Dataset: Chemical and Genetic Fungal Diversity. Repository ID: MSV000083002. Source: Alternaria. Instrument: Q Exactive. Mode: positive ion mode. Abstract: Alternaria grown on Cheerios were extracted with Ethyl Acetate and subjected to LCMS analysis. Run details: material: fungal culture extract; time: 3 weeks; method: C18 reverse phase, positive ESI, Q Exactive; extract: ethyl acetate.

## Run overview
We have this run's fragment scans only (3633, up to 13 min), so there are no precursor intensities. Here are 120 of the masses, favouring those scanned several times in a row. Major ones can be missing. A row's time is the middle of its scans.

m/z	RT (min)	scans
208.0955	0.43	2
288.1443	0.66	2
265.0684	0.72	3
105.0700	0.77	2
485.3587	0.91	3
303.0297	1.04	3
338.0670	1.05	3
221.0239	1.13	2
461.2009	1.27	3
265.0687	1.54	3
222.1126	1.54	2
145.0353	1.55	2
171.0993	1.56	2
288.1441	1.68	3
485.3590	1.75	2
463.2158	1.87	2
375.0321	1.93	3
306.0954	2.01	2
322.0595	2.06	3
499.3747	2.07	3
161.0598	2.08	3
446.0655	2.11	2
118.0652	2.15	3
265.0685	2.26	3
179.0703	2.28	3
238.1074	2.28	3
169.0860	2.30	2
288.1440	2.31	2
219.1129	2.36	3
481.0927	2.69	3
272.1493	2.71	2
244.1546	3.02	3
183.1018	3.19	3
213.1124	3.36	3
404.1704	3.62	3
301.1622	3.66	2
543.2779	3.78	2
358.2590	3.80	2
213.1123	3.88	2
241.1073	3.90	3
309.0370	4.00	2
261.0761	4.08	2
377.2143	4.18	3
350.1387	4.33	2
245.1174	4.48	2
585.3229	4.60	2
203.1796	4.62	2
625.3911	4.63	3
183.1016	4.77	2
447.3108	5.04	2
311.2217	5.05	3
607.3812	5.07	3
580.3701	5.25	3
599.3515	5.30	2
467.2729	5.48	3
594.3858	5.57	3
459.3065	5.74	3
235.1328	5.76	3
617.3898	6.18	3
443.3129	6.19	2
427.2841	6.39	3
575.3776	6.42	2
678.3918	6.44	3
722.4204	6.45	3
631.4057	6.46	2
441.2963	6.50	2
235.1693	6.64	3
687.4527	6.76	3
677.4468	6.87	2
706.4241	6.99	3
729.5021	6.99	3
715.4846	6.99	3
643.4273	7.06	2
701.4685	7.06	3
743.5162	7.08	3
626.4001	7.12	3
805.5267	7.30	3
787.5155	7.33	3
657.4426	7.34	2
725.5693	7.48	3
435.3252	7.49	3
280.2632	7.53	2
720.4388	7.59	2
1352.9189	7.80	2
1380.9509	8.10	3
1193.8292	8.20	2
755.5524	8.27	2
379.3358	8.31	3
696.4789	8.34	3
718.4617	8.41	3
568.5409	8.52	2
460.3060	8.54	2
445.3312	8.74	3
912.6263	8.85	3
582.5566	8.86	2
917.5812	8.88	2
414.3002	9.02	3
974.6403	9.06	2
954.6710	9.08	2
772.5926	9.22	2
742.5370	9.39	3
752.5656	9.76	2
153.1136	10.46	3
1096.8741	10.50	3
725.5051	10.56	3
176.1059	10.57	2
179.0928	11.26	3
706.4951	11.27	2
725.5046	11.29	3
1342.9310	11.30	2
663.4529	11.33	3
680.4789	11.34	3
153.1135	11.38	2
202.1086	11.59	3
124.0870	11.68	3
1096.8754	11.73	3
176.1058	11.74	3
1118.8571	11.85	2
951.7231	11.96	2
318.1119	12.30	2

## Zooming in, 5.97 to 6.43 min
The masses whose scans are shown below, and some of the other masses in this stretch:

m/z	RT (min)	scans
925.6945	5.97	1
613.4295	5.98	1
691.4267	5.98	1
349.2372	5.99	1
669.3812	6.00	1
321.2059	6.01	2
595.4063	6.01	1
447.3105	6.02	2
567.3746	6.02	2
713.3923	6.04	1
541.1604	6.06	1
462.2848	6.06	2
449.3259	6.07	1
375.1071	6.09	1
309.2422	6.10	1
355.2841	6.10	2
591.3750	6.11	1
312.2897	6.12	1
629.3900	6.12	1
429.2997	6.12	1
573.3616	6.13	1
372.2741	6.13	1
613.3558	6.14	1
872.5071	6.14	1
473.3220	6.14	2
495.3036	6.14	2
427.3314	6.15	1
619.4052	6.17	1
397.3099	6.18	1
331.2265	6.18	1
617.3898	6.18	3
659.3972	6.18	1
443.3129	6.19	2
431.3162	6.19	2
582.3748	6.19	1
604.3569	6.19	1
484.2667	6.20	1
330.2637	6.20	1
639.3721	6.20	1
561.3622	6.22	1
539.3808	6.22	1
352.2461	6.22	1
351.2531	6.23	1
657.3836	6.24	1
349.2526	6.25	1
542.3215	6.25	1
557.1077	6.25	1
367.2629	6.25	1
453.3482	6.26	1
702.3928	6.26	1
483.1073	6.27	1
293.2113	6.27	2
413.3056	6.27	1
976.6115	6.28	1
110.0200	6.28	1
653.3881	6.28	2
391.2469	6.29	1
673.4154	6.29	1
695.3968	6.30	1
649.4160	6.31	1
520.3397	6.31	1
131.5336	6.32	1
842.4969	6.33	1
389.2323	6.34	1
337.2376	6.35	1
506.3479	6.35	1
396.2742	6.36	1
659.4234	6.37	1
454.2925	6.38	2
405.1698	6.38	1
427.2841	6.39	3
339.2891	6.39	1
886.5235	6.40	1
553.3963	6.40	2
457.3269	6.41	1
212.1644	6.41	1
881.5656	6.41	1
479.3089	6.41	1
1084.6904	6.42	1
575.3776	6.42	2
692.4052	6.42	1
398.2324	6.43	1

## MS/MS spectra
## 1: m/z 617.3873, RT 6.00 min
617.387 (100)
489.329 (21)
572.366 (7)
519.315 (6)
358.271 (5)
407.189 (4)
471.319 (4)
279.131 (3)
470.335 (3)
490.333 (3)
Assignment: Ion C31H54N4NaO7+, likely [M+Na]+ of C31H54N4O7; structure open.
Annotated peaks: 617.387 C31H54N4NaO7+ (precursor); 572.366 C30H51N3NaO6+ loss of CH3NO; 519.315 C25H44N4NaO6+ loss of C6H10O; 470.335 C26H45N3NaO3+; 407.189 C17H28N4NaO6+; 279.131 C12H20N2NaO4+

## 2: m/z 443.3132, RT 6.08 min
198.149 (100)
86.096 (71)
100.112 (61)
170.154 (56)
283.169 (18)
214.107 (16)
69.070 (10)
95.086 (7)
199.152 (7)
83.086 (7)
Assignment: Ion formula probably C24H39N6O2+.
Annotated peaks: 283.169 C19H23O2+; 198.149 C11H20NO2+; 170.154 C10H20NO+; 100.112 C6H14N+; 95.086 C7H11+; 86.096 C5H12N+; 83.086 C6H11+; 69.070 C5H9+

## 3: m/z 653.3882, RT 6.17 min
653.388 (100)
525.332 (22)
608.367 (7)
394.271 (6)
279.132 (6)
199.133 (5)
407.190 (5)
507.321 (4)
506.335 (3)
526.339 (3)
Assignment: Ion formula probably C34H54N4NaO7+.
Annotated peaks: 653.388 C34H54N4NaO7+ (precursor); 608.367 C33H51N3NaO6+ loss of CH3NO; 506.335 C29H45N3NaO3+; 407.190 C17H28N4NaO6+; 279.132 C12H20N2NaO4+; 199.133 C11H19O3+

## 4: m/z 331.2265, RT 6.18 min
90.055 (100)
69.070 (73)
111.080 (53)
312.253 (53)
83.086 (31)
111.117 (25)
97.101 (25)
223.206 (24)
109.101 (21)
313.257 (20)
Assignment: Ion formula probably C21H31O3+.
Annotated peaks: 223.206 C15H27O+; 111.117 C8H15+; 111.080 C7H11O+; 109.101 C8H13+; 97.101 C7H13+; 83.086 C6H11+; 69.070 C5H9+

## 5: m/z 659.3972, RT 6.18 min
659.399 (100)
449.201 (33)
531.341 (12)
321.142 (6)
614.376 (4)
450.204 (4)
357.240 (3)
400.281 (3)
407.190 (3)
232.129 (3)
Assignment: Mass differences fit CH3NO to 614.376. No formula scored well. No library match.

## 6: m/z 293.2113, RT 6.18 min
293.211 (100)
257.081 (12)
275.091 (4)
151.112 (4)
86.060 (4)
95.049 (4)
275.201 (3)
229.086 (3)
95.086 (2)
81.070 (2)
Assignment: Composition C18H29O3+; not identified further.
Annotated peaks: 293.211 C18H29O3+ (precursor); 275.201 C18H27O2+ loss of H2O; 151.112 C10H15O+; 95.086 C7H11+; 95.049 C6H7O+; 81.070 C6H9+

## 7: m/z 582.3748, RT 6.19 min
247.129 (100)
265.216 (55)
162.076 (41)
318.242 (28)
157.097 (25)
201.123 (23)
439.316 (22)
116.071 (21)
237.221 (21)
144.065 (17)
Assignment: Ion C30H52N3O8+, likely [M+H]+ of C30H51N3O8; structure open.
Annotated peaks: 439.316 C24H43N2O5+; 318.242 C20H32NO2+; 265.216 C17H29O2+; 247.129 C10H19N2O5+; 237.221 C16H29O+; 201.123 C9H17N2O3+; 162.076 C6H12NO4+; 157.097 C7H13N2O2+; 144.065 C6H10NO3+; 116.071 C5H10NO2+

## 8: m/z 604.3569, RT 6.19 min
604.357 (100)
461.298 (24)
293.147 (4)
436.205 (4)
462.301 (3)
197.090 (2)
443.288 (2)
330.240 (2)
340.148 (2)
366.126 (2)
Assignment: Elutes with scan 7, and together they fit one molecule, C30H51N3O8, as [M+H]+ there and [M+Na]+ here. The ion is then C30H51N3NaO8+.
Annotated peaks: 604.357 C30H51N3NaO8+ (precursor); 461.298 C24H42N2NaO5+; 443.288 C24H40N2NaO4+; 436.205 C19H31N3NaO7+; 366.126 C14H21N3NaO7+; 340.148 C13H23N3NaO6+; 293.147 C13H22N2NaO4+; 197.090 C7H14N2NaO3+

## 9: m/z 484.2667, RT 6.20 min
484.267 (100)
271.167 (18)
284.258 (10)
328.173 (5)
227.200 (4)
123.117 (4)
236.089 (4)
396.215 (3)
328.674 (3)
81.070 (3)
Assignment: Ion C26H39NNaO6+, likely [M+Na]+ of C26H39NO6; structure open.
Annotated peaks: 484.267 C26H39NNaO6+ (precursor); 396.215 C22H31NNaO4+ loss of C4H8O2; 328.173 C14H27NNaO6+; 284.258 C17H34NO2+; 271.167 C16H24NaO2+; 236.089 C10H15NNaO4+; 227.200 C14H27O2+; 123.117 C9H15+; 81.070 C6H9+

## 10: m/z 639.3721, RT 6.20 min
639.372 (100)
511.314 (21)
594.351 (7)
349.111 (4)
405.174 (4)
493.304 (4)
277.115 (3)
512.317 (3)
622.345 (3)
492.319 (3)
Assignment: This mass peaks at the same time as that of scan 1, and the two masses fit one molecule, C31H54N4O7, as [M+Na]+ there and [M+2Na-H]+ here. Going by this scan only: Ion C33H52N4NaO7+, likely [M+Na]+ of C33H52N4O7; structure open. This ion alone may not settle the call.
Annotated peaks: 639.372 C33H52N4NaO7+ (precursor); 622.345 C33H49N3NaO7+ loss of NH3; 594.351 C32H49N3NaO6+ loss of CH3NO; 492.319 C28H43N3NaO3+; 405.174 C17H26N4NaO6+; 349.111 C13H18N4NaO6+

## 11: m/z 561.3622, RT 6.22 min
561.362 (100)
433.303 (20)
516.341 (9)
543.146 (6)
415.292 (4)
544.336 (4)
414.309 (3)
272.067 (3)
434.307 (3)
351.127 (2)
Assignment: Ion formula probably C28H50N4NaO6+.
Annotated peaks: 561.362 C28H50N4NaO6+ (precursor); 544.336 C28H47N3NaO6+ loss of NH3; 516.341 C27H47N3NaO5+ loss of CH3NO; 414.309 C23H41N3NaO2+; 351.127 C13H20N4NaO6+

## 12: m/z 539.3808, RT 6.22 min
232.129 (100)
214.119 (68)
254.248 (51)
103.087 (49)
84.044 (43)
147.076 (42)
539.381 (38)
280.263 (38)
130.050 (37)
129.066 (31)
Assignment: Ion C28H51N4O6+, likely [M+H]+ of C28H50N4O6; structure open.
Annotated peaks: 539.381 C28H51N4O6+ (precursor); 280.263 C18H34NO+; 254.248 C16H32NO+; 232.129 C9H18N3O4+; 214.119 C9H16N3O3+; 147.076 C5H11N2O3+; 130.050 C5H8NO3+; 129.066 C5H9N2O2+; 103.087 C4H11N2O+; 84.044 C4H6NO+

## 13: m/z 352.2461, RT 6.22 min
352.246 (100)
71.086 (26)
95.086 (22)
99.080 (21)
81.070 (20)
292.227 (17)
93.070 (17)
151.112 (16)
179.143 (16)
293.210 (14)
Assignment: A weak lead: FA 18:3;O amide of glycine, C20H33NO4, [M+H]+.
Annotated peaks: 352.246 C20H34NO4+ (precursor); 293.210 C18H29O3+ loss of C2H5NO; 292.227 C18H30NO2+ loss of C2H4O2; 179.143 C12H19O+; 151.112 C10H15O+; 99.080 C6H11O+; 95.086 C7H11+; 93.070 C7H9+; 81.070 C6H9+; 71.086 C5H11+

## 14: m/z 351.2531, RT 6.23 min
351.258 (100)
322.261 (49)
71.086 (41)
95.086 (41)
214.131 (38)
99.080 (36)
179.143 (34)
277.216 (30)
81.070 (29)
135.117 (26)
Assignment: Composition C21H35O4+; not identified further.
Annotated peaks: 277.216 C18H29O2+ loss of C3H6O2; 179.143 C12H19O+; 135.117 C10H15+; 99.080 C6H11O+; 95.086 C7H11+; 81.070 C6H9+; 71.086 C5H11+

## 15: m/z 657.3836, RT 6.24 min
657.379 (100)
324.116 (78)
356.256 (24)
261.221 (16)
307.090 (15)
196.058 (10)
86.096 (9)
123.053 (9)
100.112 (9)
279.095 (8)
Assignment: Small ions: 100.112 C6H14N+, 86.096 C5H12N+. No formula scored well. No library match.

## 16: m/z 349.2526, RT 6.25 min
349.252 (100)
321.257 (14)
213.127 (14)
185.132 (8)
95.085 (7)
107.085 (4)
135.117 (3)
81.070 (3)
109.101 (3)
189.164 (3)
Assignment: Composition C25H33O+; not identified further.
Annotated peaks: 349.252 C25H33O+ (precursor); 321.257 C24H33+ loss of CO; 213.127 C15H17O+; 189.164 C14H21+; 185.132 C14H17+; 135.117 C10H15+; 109.101 C8H13+; 107.085 C8H11+; 95.085 C7H11+; 81.070 C6H9+

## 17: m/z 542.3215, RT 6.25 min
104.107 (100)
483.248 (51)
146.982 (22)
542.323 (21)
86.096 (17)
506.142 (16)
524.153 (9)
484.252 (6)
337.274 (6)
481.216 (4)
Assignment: Ion C26H50NNaO7P+, likely [M+Na]+ of C26H50NO7P; structure open. Class: Glycerophospholipids.
Annotated peaks: 542.323 C26H50NNaO7P+ (precursor); 483.248 C23H41NaO7P+ loss of C3H9N; 337.274 C21H37O3+; 146.982 C2H5NaO4P+; 104.107 C5H14NO+; 86.096 C5H12N+

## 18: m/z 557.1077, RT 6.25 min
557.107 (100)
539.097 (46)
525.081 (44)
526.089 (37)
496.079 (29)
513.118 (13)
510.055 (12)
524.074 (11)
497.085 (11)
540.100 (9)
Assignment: Ion formula probably C30H21O11+.
Annotated peaks: 557.107 C30H21O11+ (precursor); 539.097 C30H19O10+ loss of H2O; 526.089 C29H18O10+•; 525.081 C29H17O10+ loss of CH4O; 524.074 C29H16O10+•; 513.118 C29H21O9+ loss of CO2; 496.079 C28H16O9+•

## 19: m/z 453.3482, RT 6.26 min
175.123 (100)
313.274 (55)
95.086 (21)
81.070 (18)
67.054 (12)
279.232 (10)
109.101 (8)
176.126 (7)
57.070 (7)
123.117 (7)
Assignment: Ion formula probably C29H45N2O2+. A better scan would help confirm this.
Annotated peaks: 279.232 C18H31O2+; 175.123 C11H15N2+; 123.117 C9H15+; 109.101 C8H13+; 95.086 C7H11+; 81.070 C6H9+; 67.054 C5H7+; 57.070 C4H9+

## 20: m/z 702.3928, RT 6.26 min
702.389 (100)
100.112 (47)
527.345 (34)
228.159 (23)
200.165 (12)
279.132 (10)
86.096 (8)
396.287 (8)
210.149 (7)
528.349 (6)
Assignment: Formula candidates: C35H57N3NaO10+, score 0.61. If right, neutral C35H57N3O10, [M+Na]+. Assuming C35H57N3NaO10+: peaks explained: 527.345 C29H48N2NaO5+, 279.132 C12H20N2NaO4+, 228.159 C12H22NO3+, 210.149 C12H20NO2+, 200.165 C11H22NO2+, 100.112 C6H14N+, 86.096 C5H12N+. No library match.

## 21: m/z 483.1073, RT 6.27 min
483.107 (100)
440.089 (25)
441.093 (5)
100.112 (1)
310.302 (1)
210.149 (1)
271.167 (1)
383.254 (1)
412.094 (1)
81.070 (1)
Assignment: Ion formula probably C28H19O8+.
Annotated peaks: 483.107 C28H19O8+ (precursor); 440.089 C26H16O7+•

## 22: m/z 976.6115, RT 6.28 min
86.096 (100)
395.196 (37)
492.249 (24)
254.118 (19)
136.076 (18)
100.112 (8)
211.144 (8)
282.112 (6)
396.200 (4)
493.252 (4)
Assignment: Small ions: 136.076 C8H10NO+, 100.112 C6H14N+, 86.096 C5H12N+. No formula scored well. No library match.

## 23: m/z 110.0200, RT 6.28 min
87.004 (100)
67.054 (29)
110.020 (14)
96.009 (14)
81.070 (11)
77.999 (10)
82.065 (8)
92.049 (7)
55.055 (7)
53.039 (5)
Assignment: Reads as inorganic or metal-containing ion. A better scan would help confirm this.

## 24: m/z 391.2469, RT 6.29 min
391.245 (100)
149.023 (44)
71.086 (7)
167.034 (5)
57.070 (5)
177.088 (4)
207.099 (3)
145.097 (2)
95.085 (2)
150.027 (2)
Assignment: Small ions: 145.097 C6H13N2O2+, 71.086 C5H11+, 57.070 C4H9+. No formula scored well. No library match.

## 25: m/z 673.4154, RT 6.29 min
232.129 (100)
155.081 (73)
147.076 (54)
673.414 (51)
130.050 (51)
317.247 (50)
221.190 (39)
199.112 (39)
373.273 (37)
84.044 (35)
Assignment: Small ions: 155.081 C7H11N2O2+, 147.076 C5H11N2O3+, 130.050 C5H8NO3+, 84.044 C4H6NO+. Formula candidates: C36H57N4O8+, score 0.16. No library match.

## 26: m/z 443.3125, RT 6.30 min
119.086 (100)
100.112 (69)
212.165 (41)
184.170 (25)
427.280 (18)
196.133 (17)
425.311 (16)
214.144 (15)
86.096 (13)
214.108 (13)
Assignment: Small ions: 119.086 C9H11+, 100.112 C6H14N+, 86.096 C5H12N+. Formula candidates: C23H43N2O6+, score 0.16. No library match.

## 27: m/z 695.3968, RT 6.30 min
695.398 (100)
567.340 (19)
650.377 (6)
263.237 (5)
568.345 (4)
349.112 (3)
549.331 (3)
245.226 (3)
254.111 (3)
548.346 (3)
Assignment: Mass differences fit CH3NO to 650.377. Formula candidates: C32H59N2O14+, score 0.38. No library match.

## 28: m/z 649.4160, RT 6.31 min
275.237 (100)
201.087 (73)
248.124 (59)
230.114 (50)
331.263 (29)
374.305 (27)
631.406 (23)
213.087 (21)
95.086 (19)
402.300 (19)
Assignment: Ion C34H57N4O8+, likely [M+H]+ of C34H56N4O8; structure open.
Annotated peaks: 631.406 C34H55N4O7+ loss of H2O; 402.300 C25H40NO3+; 374.305 C24H40NO2+; 331.263 C22H35O2+; 275.237 C19H31O+; 248.124 C9H18N3O5+; 230.114 C9H16N3O4+; 213.087 C9H13N2O4+; 201.087 C8H13N2O4+; 95.086 C7H11+

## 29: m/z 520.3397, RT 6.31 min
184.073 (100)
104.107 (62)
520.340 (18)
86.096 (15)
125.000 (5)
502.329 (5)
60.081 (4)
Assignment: Elutes with scan 17, and together they fit one molecule, C26H50NO7P, as [M+Na]+ there and [M+H]+ here. Level 3: LPC 18:2 | C26H50NO7P | [M+H]+.
Annotated peaks: 520.340 C26H51NO7P+ (precursor); 502.329 C26H49NO6P+ loss of H2O; 184.073 C5H15NO4P+; 125.000 C2H6O4P+; 104.107 C5H14NO+; 86.096 C5H12N+; 60.081 C3H10N+

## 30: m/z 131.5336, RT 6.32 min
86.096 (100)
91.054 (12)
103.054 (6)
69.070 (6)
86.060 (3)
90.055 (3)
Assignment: No formula scored well. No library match.

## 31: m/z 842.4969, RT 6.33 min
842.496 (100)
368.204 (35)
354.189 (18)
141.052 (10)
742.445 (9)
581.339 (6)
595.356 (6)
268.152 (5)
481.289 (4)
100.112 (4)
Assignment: Small ions: 100.112 C6H14N+. No formula scored well. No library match.

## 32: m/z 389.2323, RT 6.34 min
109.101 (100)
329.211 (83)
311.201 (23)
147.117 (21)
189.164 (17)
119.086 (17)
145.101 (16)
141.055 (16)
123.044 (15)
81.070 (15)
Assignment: Ion C23H33O5+, likely [M+H]+ of C23H32O5; structure open. Class: Prenol lipids.
Candidates for C23H32O5 [M+H]+, with the chance of each: Tricycloalternarene b, CC(=O)OCC(C)=CCCC(C)C1=CCC2(C)OC3=C(CC12)C(=O)C(O)CC3 0.11; CC(=O)OC(C)(C)C=CCC(C)C1=CCC2(C)OC3=C(CC12)C(=O)C(O)CC3 (in silico) 0.04; CC(=O)OCC(C)=CCCC(C)C1=CCC2(C)OC3=C(CC12)C(=O)CCC3O (in silico) 0.04; something else 0.81
Annotated peaks: 329.211 C21H29O3+ loss of C2H4O2; 311.201 C21H27O2+ loss of C2H6O3; 189.164 C14H21+; 147.117 C11H15+; 145.101 C11H13+; 141.055 C7H9O3+; 123.044 C7H7O2+; 119.086 C9H11+; 109.101 C8H13+; 81.070 C6H9+

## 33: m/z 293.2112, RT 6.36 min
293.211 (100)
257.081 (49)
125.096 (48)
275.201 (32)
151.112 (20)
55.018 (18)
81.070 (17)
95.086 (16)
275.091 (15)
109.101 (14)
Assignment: Composition C18H29O3+; not identified further.
Annotated peaks: 293.211 C18H29O3+ (precursor); 275.201 C18H27O2+ loss of H2O; 151.112 C10H15O+; 125.096 C8H13O+; 109.101 C8H13+; 95.086 C7H11+; 81.070 C6H9+; 55.018 C3H3O+

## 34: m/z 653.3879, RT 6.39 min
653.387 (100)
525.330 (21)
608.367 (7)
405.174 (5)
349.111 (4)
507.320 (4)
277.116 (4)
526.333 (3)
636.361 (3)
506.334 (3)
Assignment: Ion C34H54N4NaO7+, likely [M+Na]+ of C34H54N4O7; structure open.
Annotated peaks: 653.387 C34H54N4NaO7+ (precursor); 636.361 C34H51N3NaO7+ loss of NH3; 608.367 C33H51N3NaO6+ loss of CH3NO; 506.334 C29H45N3NaO3+; 405.174 C17H26N4NaO6+; 349.111 C13H18N4NaO6+; 277.116 C12H18N2NaO4+

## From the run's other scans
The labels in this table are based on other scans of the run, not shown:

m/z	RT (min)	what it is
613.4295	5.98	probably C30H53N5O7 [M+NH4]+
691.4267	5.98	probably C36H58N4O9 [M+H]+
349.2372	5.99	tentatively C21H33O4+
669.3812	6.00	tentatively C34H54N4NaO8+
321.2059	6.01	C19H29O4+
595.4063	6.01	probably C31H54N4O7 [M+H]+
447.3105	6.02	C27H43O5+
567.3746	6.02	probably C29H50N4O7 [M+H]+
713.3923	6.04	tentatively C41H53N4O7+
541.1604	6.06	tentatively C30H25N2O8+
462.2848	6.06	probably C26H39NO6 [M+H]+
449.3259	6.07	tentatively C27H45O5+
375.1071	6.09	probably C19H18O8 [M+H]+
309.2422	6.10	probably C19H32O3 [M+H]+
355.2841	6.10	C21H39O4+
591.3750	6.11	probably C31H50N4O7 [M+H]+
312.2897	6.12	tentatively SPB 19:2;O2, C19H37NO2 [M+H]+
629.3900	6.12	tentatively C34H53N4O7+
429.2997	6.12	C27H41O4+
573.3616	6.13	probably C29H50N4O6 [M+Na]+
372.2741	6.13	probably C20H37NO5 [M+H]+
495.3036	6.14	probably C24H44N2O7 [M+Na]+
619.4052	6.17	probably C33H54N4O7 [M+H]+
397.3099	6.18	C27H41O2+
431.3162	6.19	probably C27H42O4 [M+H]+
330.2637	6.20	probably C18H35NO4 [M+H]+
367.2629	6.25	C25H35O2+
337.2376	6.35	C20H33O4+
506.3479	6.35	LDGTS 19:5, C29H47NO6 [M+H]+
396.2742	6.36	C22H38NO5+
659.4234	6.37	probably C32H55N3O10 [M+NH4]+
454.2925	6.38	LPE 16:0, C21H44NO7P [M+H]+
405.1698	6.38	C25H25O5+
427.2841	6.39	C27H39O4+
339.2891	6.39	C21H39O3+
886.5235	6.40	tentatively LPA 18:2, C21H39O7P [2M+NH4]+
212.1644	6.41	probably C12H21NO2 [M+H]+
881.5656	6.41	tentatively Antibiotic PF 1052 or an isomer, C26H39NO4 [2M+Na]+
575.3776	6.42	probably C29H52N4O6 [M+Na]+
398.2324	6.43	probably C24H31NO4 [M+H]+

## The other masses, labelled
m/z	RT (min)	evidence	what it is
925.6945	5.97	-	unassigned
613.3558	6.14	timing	probably [M+Na]+ of the molecule that gives 591.3750 (C31H50N4O7)
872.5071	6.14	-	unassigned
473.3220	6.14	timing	probably [M+H]+ of the molecule that gives 495.3036 (C24H44N2O7)
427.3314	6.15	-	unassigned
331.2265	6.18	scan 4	tentatively C21H31O3+
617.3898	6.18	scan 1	probably C31H54N4O7 [M+Na]+
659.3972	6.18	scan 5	unassigned
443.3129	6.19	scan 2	tentatively C24H39N6O2+
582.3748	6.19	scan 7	probably C30H51N3O8 [M+H]+
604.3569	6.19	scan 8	tentatively C30H51N3NaO8+
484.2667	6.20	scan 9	probably C26H39NO6 [M+Na]+
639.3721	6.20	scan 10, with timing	probably C33H52N4O7 [M+Na]+, though it may just be [M+2Na-H]+ of the molecule that gives 617.3898 (C31H54N4O7)
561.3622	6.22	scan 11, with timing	probably [M+Na]+ of the molecule that gives 539.3808 (C28H50N4O6)
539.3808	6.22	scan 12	probably C28H50N4O6 [M+H]+
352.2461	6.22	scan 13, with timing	tentatively FA 18:3;O amide of glycine, C20H33NO4 [M+H]+, though it may just be [M+Na]+ of the molecule that gives 330.2637 (C18H35NO4)
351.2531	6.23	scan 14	C21H35O4+
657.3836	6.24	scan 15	unassigned
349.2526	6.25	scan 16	C25H33O+
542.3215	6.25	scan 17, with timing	probably [M+Na]+ of the molecule that gives 520.3397 (LPC 18:2)
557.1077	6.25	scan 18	tentatively C30H21O11+
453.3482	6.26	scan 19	tentatively C29H45N2O2+
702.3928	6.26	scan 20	unassigned
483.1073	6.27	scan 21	tentatively C28H19O8+
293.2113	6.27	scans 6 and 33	C18H29O3+
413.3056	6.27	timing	probably [M+H-H2O]+ of the molecule that gives 431.3162 (C27H42O4)
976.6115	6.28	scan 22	unassigned
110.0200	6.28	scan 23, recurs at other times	probably an inorganic or metal-containing ion (perhaps background, or a peak's tail)
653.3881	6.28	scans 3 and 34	probably C34H54N4O7 [M+Na]+
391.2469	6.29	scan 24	unassigned
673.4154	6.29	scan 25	unassigned
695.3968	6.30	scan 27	unassigned
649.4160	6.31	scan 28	probably C34H56N4O8 [M+H]+
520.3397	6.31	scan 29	LPC 18:2, C26H50NO7P [M+H]+
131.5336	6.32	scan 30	unassigned
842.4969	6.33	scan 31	unassigned
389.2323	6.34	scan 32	probably C23H32O5 [M+H]+
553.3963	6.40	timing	probably [M+H]+ of the molecule that gives 575.3776 (C29H52N4O6)
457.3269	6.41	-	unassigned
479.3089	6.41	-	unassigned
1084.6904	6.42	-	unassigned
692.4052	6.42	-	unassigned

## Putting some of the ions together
- At 6.11 min, 2 masses probably come from one molecule, C31H50N4O7: 591.3750 [M+H]+ and 613.3558 [M+Na]+.
- At 6.14 min, 2 masses probably come from one molecule, C24H44N2O7: 495.3036 [M+Na]+ and 473.3220 [M+H]+.
- At 6.19 min, 2 masses probably come from one molecule, C27H42O4: 431.3162 [M+H]+ and 413.3056 [M+H-H2O]+.
- At 6.22 min, 2 masses probably come from one molecule, C28H50N4O6: 539.3808 [M+H]+ and 561.3622 [M+Na]+.
- At 6.31 min, 2 masses probably come from one molecule, LPC 18:2 (C26H50NO7P): 520.3397 [M+H]+ and 542.3215 [M+Na]+.
- At 6.42 min, 2 masses probably come from one molecule, C29H52N4O6: 575.3776 [M+Na]+ and 553.3963 [M+H]+.